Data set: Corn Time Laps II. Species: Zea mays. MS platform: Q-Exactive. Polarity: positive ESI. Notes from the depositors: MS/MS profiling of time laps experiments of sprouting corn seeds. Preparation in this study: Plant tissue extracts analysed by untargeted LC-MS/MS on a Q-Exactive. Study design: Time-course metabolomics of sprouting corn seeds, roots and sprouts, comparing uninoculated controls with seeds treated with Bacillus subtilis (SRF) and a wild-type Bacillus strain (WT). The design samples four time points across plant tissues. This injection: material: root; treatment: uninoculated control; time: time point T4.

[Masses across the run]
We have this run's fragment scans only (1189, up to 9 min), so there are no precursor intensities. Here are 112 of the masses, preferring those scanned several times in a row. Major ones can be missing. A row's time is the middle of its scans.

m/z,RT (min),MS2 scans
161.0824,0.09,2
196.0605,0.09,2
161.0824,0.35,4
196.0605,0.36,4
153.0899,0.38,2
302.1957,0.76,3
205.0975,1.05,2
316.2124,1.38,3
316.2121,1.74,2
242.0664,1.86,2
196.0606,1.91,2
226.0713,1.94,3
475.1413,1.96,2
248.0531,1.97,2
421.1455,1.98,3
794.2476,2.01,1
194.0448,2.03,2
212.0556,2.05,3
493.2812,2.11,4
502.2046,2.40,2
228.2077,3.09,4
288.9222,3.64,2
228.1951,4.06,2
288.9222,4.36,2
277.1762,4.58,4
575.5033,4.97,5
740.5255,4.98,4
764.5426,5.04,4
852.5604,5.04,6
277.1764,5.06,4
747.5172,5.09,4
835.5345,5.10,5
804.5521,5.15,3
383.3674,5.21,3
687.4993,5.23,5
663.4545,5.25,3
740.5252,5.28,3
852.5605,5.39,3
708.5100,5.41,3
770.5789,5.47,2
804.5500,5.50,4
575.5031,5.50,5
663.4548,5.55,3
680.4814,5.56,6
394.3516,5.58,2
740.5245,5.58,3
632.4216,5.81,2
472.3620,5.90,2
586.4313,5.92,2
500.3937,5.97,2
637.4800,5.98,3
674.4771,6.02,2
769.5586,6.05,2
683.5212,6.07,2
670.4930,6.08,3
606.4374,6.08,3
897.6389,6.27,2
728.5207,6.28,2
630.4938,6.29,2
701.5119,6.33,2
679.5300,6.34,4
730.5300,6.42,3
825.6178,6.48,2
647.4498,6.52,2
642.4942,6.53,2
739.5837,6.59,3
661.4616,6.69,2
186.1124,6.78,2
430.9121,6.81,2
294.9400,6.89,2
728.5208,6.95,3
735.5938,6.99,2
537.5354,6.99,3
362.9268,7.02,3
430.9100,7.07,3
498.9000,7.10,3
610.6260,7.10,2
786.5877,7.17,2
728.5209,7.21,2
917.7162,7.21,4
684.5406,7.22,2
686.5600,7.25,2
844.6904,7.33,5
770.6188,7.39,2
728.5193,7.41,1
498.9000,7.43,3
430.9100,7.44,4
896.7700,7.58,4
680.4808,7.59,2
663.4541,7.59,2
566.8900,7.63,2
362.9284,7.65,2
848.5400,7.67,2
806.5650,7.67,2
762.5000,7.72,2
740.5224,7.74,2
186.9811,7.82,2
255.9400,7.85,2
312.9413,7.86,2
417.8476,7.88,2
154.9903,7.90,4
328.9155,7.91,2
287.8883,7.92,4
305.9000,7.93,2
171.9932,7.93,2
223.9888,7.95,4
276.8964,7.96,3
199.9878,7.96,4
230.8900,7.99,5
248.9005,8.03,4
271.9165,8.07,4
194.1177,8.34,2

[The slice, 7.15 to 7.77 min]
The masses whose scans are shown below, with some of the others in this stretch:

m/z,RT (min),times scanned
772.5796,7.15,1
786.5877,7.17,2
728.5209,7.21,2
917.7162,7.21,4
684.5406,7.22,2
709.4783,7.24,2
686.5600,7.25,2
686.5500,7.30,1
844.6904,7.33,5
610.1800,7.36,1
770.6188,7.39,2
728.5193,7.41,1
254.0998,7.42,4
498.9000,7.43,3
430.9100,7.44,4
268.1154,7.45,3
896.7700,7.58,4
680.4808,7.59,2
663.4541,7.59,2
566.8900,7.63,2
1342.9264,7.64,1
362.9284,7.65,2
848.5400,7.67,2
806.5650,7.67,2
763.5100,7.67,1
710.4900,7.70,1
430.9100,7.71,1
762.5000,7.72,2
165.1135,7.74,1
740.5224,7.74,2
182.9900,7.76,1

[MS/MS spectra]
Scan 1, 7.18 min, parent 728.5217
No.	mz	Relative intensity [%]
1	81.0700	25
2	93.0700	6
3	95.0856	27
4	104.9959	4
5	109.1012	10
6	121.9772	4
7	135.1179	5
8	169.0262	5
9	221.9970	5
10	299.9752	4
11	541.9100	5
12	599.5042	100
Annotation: Likely CCCCCC=CCC=CCCCCCCCC(=O)OCC(COP(=O)(O)OC)OC(=O)CCCCCCCC=CCC=CCCCCC or a close isomer (C40H71O8P, [M+NH4]+). Estimated probability 0.70.
Peak assignments:
81.0700 C6H9+
93.0700 C7H9+
95.0856 C7H11+
109.1012 C8H13+
135.1179 C10H15+
169.0262 C4H10O5P+
599.5042 C39H67O4+

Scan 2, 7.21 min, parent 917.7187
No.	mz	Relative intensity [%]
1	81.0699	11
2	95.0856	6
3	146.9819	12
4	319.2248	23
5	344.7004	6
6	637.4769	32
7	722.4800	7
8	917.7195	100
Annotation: Best ion formula, uncertain: C57H98NaO7+. This scan alone may not settle the call.

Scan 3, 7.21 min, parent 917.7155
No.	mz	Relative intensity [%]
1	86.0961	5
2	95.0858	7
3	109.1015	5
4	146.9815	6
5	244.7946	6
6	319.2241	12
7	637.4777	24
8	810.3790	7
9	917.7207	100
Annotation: Small ions: 109.1015 C8H13+, 95.0858 C7H11+, 86.0961 C5H12N+. Often a marker: 86.0961 (leucine or isoleucine immonium); isomers are possible.

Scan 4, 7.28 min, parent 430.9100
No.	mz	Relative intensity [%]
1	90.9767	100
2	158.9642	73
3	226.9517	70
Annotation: Reads as salt cluster ion. Estimated probability 0.80.

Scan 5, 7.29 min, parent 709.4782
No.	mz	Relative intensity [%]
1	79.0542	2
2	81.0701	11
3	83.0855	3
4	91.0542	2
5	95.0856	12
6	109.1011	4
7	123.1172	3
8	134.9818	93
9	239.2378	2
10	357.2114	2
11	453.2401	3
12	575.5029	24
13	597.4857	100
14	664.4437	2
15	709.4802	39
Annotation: Ion C38H71NaO8P+, likely [M+Na]+ of C38H71O8P; structure open. Estimated probability 0.99. Class: Glycerophospholipids.
Peak assignments:
81.0701 C6H9+
95.0856 C7H11+
109.1011 C8H13+
134.9818 CH5NaO4P+
709.4802 precursor

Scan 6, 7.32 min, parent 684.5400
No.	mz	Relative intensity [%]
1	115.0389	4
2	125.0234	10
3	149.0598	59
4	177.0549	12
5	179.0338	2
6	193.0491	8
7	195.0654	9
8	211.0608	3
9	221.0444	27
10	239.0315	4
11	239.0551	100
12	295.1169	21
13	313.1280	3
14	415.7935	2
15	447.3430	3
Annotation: Small ions: 125.0234 C6H5O3+. Candidate ion formulas, none certain: C37H75NNaO8+, score 0.10.

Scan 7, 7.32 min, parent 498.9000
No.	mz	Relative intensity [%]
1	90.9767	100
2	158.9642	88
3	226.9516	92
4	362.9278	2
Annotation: Reads as salt cluster ion. Estimated probability 0.96.

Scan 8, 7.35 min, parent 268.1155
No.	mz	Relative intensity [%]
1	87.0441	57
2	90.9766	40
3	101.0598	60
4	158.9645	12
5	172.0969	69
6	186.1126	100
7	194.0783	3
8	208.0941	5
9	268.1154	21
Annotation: Ion C11H19NNaO5+, likely [M+Na]+ of C11H19NO5; structure open. Estimated probability 0.83. Class: Carboxylic acids and derivatives. This ion alone may not settle the call.
Peak assignments:
87.0441 C4H7O2+
101.0598 C5H9O2+
172.0969 C8H14NO3+ (C3H5NaO2 lost)
186.1126 C9H16NO3+ (C2H3NaO2 lost)
208.0941 C9H15NNaO3+ (C2H4O2 lost)
268.1154 precursor

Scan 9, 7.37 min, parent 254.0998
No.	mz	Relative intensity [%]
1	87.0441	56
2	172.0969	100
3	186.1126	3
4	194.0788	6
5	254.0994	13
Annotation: [M+Na]+ of C10H17NO5; best candidate, uncertain: 2-[acetyl(2-acetyloxyethyl)amino]ethyl acetate, CC(=O)OCCN(CCOC(C)=O)C(C)=O. Estimated probability 0.65. Class: Carboxylic acids and derivatives.
Structure candidates for C10H17NO5 [M+Na]+, most likely first:
2-[acetyl(2-acetyloxyethyl)amino]ethyl acetate, CC(=O)OCCN(CCOC(C)=O)C(C)=O, p=0.65
not listed, p=0.35
Peak assignments:
87.0441 C4H7O2+
172.0969 C8H14NO3+ (C2H3NaO2 lost)
194.0788 C8H13NNaO3+ (C2H4O2 lost)
254.0994 precursor

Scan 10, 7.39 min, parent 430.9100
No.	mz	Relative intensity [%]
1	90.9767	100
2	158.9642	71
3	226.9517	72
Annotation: Reads as salt cluster ion. Estimated probability 0.80.

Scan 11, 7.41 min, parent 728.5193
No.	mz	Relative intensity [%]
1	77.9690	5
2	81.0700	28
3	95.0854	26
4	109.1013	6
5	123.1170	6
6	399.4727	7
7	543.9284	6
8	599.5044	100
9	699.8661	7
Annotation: Tentatively CCCCCC=CCC=CCCCCCCCC(=O)OCC(COP(=O)(O)OC)OC(=O)CCCCCCCC=CCC=CCCCCC or a related isomer (C40H71O8P, [M+NH4]+). This scan alone may not settle the call. Estimated probability 0.52.
Peak assignments:
81.0700 C6H9+
95.0854 C7H11+
109.1013 C8H13+
123.1170 C9H15+
599.5044 C39H67O4+

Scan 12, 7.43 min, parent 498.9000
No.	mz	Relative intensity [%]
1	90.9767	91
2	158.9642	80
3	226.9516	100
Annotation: Reads as salt cluster ion. Estimated probability 0.96.

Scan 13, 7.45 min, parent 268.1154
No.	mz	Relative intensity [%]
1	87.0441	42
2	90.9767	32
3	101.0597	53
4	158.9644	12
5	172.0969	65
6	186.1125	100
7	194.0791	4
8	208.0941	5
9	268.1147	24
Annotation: Ion C11H19NNaO5+, likely [M+Na]+ of C11H19NO5; structure open. Estimated probability 0.82. Class: Carboxylic acids and derivatives. This ion alone may not settle the call.
Peak assignments:
87.0441 C4H7O2+
101.0597 C5H9O2+
172.0969 C8H14NO3+ (C3H5NaO2 lost)
186.1125 C9H16NO3+ (C2H3NaO2 lost)
208.0941 C9H15NNaO3+ (C2H4O2 lost)
268.1147 precursor

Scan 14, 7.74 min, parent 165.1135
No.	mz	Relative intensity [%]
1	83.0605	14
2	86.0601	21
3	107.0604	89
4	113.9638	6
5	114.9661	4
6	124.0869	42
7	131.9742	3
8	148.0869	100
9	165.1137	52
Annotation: Ion formula C8H13N4+; adduct and structure open. Estimated probability 1.00.
Peak assignments:
83.0605 C4H7N2+ (C4H6N2 lost)
107.0604 C6H7N2+ (C2H6N2 lost)
124.0869 C6H10N3+ (C2H3N lost)
148.0869 C8H10N3+ (NH3 lost)
165.1137 precursor

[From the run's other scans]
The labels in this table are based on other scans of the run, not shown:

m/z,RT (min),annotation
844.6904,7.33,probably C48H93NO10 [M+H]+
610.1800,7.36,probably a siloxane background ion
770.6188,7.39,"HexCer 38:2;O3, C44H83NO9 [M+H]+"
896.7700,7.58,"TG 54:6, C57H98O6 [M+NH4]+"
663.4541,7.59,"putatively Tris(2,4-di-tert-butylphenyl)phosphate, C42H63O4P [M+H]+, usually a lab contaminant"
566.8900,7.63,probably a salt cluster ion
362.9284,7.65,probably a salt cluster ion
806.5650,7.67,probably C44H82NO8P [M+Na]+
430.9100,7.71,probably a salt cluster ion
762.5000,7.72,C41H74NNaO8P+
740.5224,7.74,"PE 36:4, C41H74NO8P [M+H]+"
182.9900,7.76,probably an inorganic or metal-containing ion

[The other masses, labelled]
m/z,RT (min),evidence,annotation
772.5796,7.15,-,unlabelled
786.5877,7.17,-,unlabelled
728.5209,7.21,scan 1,"likely CCCCCC=CCC=CCCCCCCCC(=O)OCC(COP(=O)(O)OC)OC(=O)CCCCCCCC=CCC=CCCCCC or an isomer, C40H71O8P [M+NH4]+"
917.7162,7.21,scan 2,tentatively C57H98NaO7+
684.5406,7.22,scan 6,unlabelled
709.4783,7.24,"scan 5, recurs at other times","probably C38H71O8P [M+Na]+ (perhaps background, or a peak's tail)"
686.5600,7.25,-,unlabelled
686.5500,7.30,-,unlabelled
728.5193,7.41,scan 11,"tentatively CCCCCC=CCC=CCCCCCCCC(=O)OCC(COP(=O)(O)OC)OC(=O)CCCCCCCC=CCC=CCCCCC or an isomer, C40H71O8P [M+NH4]+"
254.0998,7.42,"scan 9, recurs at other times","tentatively 2-[acetyl(2-acetyloxyethyl)amino]ethyl acetate, C10H17NO5 [M+Na]+, usually a lab contaminant (perhaps background, or a peak's tail)"
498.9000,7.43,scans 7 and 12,probably a salt cluster ion
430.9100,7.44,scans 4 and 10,probably a salt cluster ion
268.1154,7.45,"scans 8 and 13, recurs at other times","probably C11H19NO5 [M+Na]+ (perhaps background, or a peak's tail)"
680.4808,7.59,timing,"probably [M+NH4]+ of the molecule that gives 663.4541 (putatively Tris(2,4-di-tert-butylphenyl)phosphate), usually a lab contaminant"
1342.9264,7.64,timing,"probably [2M+NH4]+ of the molecule that gives 663.4541 (putatively Tris(2,4-di-tert-butylphenyl)phosphate), usually a lab contaminant"
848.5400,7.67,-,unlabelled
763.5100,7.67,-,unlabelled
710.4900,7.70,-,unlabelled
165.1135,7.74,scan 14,C8H13N4+

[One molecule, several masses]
- At 7.59 min, 3 masses probably come from one molecule, putatively Tris(2,4-di-tert-butylphenyl)phosphate (C42H63O4P), usually a lab contaminant: 663.4541 [M+H]+, 680.4808 [M+NH4]+ and 1342.9264 [2M+NH4]+.